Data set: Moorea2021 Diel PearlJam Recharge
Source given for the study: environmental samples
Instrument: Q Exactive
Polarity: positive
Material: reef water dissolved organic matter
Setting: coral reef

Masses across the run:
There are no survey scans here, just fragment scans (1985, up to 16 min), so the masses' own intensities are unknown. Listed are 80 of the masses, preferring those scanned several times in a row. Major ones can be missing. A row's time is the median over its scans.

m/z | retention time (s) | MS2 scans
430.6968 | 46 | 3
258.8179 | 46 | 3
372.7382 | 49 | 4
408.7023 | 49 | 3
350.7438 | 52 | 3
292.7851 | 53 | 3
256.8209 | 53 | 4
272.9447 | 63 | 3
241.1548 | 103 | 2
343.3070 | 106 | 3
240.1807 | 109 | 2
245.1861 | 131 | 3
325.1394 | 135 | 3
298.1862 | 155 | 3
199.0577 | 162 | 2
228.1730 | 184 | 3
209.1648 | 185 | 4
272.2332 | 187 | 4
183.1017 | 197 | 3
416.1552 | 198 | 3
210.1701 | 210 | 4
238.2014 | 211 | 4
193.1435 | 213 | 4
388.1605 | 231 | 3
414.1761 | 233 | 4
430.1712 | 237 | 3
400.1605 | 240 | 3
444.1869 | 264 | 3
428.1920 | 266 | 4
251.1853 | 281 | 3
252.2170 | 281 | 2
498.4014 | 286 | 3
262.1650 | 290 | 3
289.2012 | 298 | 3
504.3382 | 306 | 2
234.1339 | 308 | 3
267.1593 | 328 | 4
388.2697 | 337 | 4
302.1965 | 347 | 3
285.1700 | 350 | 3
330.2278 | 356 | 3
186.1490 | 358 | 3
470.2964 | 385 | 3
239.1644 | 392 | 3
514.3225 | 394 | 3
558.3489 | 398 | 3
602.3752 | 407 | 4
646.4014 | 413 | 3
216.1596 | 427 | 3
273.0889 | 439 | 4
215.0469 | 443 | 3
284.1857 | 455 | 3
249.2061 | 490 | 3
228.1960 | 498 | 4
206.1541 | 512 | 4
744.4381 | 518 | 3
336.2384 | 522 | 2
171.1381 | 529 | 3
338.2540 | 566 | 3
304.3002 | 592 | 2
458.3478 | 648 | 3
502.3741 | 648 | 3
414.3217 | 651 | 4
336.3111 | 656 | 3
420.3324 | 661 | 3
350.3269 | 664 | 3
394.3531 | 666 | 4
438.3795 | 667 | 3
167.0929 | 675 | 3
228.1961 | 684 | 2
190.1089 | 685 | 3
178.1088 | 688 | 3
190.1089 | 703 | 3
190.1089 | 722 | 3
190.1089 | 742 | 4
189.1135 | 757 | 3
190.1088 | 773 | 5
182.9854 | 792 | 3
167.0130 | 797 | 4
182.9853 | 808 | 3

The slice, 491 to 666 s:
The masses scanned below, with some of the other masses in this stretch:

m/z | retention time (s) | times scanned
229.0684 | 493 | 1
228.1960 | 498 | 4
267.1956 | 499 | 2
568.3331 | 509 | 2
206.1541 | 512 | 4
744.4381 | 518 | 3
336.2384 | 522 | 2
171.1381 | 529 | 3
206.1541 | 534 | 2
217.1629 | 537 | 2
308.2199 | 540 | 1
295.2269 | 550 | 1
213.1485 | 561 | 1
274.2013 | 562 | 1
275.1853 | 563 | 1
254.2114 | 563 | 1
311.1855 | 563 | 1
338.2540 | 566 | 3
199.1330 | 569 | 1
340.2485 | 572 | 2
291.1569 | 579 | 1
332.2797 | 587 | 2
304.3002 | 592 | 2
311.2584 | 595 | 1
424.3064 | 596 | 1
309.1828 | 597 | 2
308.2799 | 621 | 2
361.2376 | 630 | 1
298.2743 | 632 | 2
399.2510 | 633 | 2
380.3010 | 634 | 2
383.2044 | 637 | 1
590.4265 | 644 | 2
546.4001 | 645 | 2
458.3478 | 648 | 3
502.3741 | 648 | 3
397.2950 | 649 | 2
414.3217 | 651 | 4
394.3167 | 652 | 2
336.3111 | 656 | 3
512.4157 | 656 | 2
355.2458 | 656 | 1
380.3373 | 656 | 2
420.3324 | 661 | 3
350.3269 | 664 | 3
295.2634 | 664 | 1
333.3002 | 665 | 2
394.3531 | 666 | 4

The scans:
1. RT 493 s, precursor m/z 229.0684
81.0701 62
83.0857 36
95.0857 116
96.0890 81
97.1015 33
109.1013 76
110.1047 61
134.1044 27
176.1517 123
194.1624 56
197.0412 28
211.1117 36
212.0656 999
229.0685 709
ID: Ion formula probably C14H13OS+. (p = 0.65).
Peaks: m/z 229.0685 C14H13OS+ precursor | m/z 212.0656 C14H12S+• | m/z 81.0701 C6H9+

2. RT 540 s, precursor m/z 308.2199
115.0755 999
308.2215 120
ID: Ion formula probably C16H31NNaO3+. (p = 0.60).
Chance of each structure for C16H31NO3 [M+Na]+: Gly-C14:0, CCCCCCCCCCCCCC(=O)NCC(=O)O: 36% | not listed: 64%
Peaks: m/z 308.2215 C16H31NNaO3+ precursor | m/z 115.0755 C6H11O2+

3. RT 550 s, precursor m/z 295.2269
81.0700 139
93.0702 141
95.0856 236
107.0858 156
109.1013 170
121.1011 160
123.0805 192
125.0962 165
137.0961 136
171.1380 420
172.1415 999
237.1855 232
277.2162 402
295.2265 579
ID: Ion formula C18H31O3+; adduct and structure open. (p = 1.00).
Peaks: m/z 295.2265 C18H31O3+ precursor | m/z 277.2162 C18H29O2+ loss of H2O | m/z 237.1855 C15H25O2+ loss of C3H6O | m/z 171.1380 C10H19O2+ | m/z 137.0961 C9H13O+ | m/z 125.0962 C8H13O+ | m/z 123.0805 C8H11O+ | m/z 121.1011 C9H13+ | m/z 109.1013 C8H13+ | m/z 107.0858 C8H11+ | m/z 95.0856 C7H11+ | m/z 93.0702 C7H9+ | m/z 81.0700 C6H9+

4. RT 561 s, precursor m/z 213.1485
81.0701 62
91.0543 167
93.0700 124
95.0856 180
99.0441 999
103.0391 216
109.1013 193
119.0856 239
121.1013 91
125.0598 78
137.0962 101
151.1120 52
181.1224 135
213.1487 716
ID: Ion formula C12H21O3+; adduct and structure open. (p = 1.00).
Peaks: m/z 213.1487 C12H21O3+ precursor | m/z 181.1224 C11H17O2+ loss of CH4O | m/z 151.1120 C10H15O+ loss of C2H6O2 | m/z 137.0962 C9H13O+ loss of C3H8O2 | m/z 125.0598 C7H9O2+ loss of C5H12O | m/z 121.1013 C9H13+ loss of C3H8O3 | m/z 119.0856 C9H11+ | m/z 109.1013 C8H13+ | m/z 103.0391 C4H7O3+ | m/z 99.0441 C5H7O2+ | m/z 95.0856 C7H11+ | m/z 93.0700 C7H9+ | m/z 91.0543 C7H7+ | m/z 81.0701 C6H9+

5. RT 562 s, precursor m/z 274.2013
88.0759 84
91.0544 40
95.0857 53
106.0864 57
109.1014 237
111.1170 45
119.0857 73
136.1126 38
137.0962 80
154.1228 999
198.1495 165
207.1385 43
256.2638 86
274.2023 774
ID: Ion formula C14H28NO4+; adduct and structure open. (p = 0.91).
Peaks: m/z 274.2023 C14H28NO4+ precursor | m/z 207.1385 C13H19O2+ | m/z 198.1495 C11H20NO2+ loss of C3H8O2 | m/z 154.1228 C9H16NO+ | m/z 137.0962 C9H13O+ | m/z 119.0857 C9H11+ | m/z 111.1170 C8H15+ | m/z 109.1014 C8H13+ | m/z 95.0857 C7H11+ | m/z 91.0544 C7H7+

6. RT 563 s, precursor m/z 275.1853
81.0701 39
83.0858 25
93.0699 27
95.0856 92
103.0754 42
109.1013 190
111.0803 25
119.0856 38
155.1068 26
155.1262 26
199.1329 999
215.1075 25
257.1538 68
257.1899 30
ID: Ion C14H27O5+, likely [M+H]+ of C14H26O5; structure open. (p = 0.94).
Peaks: m/z 199.1329 C11H19O3+ loss of C3H8O2 | m/z 109.1013 C8H13+ | m/z 103.0754 C5H11O2+ | m/z 95.0856 C7H11+

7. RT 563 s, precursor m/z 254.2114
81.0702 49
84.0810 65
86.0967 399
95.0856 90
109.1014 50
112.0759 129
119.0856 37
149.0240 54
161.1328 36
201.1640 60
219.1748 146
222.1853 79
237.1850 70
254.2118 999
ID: Ion formula C15H28NO2+; adduct and structure open. (p = 0.99).
Peaks: m/z 254.2118 C15H28NO2+ precursor | m/z 237.1850 C15H25O2+ loss of NH3 | m/z 222.1853 C14H24NO+ loss of CH4O | m/z 219.1748 C15H23O+ loss of H2O + NH3 | m/z 201.1640 C15H21+ loss of 2 H2O + NH3 | m/z 161.1328 C12H17+ | m/z 119.0856 C9H11+ | m/z 109.1014 C8H13+ | m/z 95.0856 C7H11+ | m/z 81.0702 C6H9+

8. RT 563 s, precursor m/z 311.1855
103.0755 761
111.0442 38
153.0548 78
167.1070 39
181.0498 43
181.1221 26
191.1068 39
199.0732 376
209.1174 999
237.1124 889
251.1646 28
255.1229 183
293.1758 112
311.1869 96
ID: Ion formula probably C17H27O5+. (p = 0.83).
Peaks: m/z 311.1869 C17H27O5+ precursor | m/z 293.1758 C17H25O4+ loss of H2O | m/z 255.1229 C13H19O5+ loss of C4H8 | m/z 237.1124 C13H17O4+ loss of C4H10O | m/z 209.1174 C12H17O3+ | m/z 181.0498 C9H9O4+ | m/z 153.0548 C8H9O3+ | m/z 103.0755 C5H11O2+

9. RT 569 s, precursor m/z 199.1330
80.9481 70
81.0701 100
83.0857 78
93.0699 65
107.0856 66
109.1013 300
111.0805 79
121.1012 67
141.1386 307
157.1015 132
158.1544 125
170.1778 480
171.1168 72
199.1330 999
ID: Ion formula C11H19O3+; adduct and structure open. May be an in-source fragment.

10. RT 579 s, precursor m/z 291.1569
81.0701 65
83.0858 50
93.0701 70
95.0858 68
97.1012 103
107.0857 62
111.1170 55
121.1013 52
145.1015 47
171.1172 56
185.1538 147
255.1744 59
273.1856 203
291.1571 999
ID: Ion formula probably C15H24NaO4+. Another ion of the same compound would help confirm this. (p = 0.90).
Peaks: m/z 291.1571 C15H24NaO4+ precursor | m/z 185.1538 C11H21O2+ | m/z 171.1172 C13H15+ | m/z 145.1015 C11H13+ | m/z 121.1013 C9H13+ | m/z 111.1170 C8H15+ | m/z 107.0857 C8H11+ | m/z 97.1012 C7H13+ | m/z 95.0858 C7H11+ | m/z 93.0701 C7H9+ | m/z 83.0858 C6H11+ | m/z 81.0701 C6H9+

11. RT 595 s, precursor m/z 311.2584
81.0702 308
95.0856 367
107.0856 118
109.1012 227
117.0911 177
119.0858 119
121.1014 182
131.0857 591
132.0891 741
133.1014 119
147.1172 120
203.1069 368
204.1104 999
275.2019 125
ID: Ion formula C19H35O3+; adduct and structure open. (p = 0.92).
Peaks: m/z 147.1172 C11H15+ | m/z 133.1014 C10H13+ | m/z 131.0857 C10H11+ | m/z 121.1014 C9H13+ | m/z 119.0858 C9H11+ | m/z 117.0911 C6H13O2+ | m/z 109.1012 C8H13+ | m/z 107.0856 C8H11+ | m/z 95.0856 C7H11+ | m/z 81.0702 C6H9+

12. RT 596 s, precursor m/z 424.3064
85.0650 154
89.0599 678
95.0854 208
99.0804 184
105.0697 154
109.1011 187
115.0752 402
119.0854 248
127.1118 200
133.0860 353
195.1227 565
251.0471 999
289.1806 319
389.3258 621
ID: Ion formula probably C24H42NO5+. (p = 0.69).
Peaks: m/z 195.1227 C8H19O5+ | m/z 127.1118 C8H15O+ | m/z 119.0854 C9H11+ | m/z 115.0752 C6H11O2+ | m/z 109.1011 C8H13+ | m/z 105.0697 C8H9+ | m/z 99.0804 C6H11O+ | m/z 95.0854 C7H11+ | m/z 85.0650 C5H9O+

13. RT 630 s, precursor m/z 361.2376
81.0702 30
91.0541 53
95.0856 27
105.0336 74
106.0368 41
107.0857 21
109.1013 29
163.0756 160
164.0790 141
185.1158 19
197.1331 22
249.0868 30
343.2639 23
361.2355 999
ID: Fragments with one fitting formula: 109.1013 C8H13+, 107.0857 C8H11+, 95.0856 C7H11+, 91.0541 C7H7+, 81.0702 C6H9+. Commonly read as 91.0541 (benzyl or tropylium), though other structures fit.

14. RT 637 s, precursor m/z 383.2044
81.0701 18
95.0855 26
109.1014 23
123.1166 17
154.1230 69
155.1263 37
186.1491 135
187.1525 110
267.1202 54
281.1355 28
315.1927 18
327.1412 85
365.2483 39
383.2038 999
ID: Ion formula probably C18H32NaO7+. A better scan would help confirm this.

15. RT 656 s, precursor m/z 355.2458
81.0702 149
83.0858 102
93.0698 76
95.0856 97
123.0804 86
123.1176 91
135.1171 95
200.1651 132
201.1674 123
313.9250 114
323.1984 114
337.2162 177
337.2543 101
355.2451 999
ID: Ion C18H36NaO5+, likely [M+Na]+ of C18H36O5; structure open. Another ion of the same compound would help confirm this. (p = 0.85).
Peaks: m/z 355.2451 C18H36NaO5+ precursor | m/z 135.1171 C10H15+ | m/z 123.1176 C9H15+ | m/z 123.0804 C8H11O+ | m/z 95.0856 C7H11+ | m/z 93.0698 C7H9+ | m/z 83.0858 C6H11+ | m/z 81.0702 C6H9+

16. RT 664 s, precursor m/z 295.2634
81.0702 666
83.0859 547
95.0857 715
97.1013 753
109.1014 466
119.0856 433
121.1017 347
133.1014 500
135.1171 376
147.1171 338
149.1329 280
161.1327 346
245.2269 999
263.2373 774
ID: Ion C19H35O2+, likely [M+H]+ of C19H34O2; structure open. (p = 0.83).
Peaks: m/z 263.2373 C18H31O+ loss of CH4O | m/z 245.2269 C18H29+ | m/z 161.1327 C12H17+ | m/z 149.1329 C11H17+ | m/z 147.1171 C11H15+ | m/z 135.1171 C10H15+ | m/z 133.1014 C10H13+ | m/z 121.1017 C9H13+ | m/z 119.0856 C9H11+ | m/z 109.1014 C8H13+ | m/z 97.1013 C7H13+ | m/z 95.0857 C7H11+ | m/z 83.0859 C6H11+ | m/z 81.0702 C6H9+

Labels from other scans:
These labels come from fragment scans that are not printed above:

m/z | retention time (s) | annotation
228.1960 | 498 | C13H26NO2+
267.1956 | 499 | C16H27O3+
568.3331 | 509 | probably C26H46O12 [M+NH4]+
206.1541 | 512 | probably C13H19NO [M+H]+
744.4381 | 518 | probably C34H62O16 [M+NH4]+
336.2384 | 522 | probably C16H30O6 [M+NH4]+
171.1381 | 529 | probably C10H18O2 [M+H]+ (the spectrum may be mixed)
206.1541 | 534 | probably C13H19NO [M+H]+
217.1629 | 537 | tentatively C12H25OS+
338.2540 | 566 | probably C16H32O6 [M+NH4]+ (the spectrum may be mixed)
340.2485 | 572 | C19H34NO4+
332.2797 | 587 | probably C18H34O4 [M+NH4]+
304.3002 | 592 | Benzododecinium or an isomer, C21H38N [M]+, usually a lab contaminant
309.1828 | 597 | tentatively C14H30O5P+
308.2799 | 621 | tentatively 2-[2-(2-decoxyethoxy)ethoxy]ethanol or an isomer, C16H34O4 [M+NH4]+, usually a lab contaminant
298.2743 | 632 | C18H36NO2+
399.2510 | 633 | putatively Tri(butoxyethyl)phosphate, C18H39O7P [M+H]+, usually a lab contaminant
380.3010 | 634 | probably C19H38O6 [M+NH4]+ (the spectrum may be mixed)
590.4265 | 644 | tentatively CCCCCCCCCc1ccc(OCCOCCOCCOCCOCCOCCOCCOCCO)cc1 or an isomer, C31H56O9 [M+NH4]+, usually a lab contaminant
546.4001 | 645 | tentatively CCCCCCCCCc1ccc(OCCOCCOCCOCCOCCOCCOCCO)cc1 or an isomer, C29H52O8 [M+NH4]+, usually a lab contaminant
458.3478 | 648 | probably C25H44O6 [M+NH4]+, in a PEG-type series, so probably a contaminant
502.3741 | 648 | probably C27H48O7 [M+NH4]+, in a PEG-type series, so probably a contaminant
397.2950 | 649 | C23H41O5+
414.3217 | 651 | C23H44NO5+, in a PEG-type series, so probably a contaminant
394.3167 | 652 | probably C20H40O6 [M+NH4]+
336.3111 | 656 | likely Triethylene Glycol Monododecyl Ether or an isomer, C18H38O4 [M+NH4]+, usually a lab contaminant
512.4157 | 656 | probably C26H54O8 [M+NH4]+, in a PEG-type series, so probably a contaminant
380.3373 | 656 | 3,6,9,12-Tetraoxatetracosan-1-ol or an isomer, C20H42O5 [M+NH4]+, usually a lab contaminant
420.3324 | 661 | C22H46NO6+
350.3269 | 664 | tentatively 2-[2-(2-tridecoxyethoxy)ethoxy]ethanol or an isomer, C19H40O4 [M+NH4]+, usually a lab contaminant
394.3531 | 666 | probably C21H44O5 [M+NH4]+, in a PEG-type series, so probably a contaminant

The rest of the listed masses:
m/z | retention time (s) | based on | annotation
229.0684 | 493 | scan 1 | tentatively C14H13OS+
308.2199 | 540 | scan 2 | tentatively C16H31NNaO3+
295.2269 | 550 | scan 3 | C18H31O3+
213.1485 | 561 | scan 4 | C12H21O3+
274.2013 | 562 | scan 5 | C14H28NO4+
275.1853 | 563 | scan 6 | probably C14H26O5 [M+H]+
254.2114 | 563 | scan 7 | C15H28NO2+
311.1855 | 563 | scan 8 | tentatively C17H27O5+
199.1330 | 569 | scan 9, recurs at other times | probably C11H19O3+ (perhaps background, or a peak's tail)
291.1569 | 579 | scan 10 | tentatively C15H24NaO4+
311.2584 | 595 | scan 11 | C19H35O3+
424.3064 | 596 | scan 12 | tentatively C24H42NO5+
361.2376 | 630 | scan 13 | no label
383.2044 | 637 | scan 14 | tentatively C18H32NaO7+
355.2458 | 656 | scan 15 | probably C18H36O5 [M+Na]+
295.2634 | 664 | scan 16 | probably C19H34O2 [M+H]+
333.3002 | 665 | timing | probably [M+H]+ of the molecule that gives 350.3269 (tentatively 2-[2-(2-tridecoxyethoxy)ethoxy]ethanol or an isomer), usually a lab contaminant

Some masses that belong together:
- At 664 s, 2 masses probably come from one molecule, tentatively 2-[2-(2-tridecoxyethoxy)ethoxy]ethanol or an isomer (C19H40O4), usually a lab contaminant: 350.3269 [M+NH4]+ and 333.3002 [M+H]+.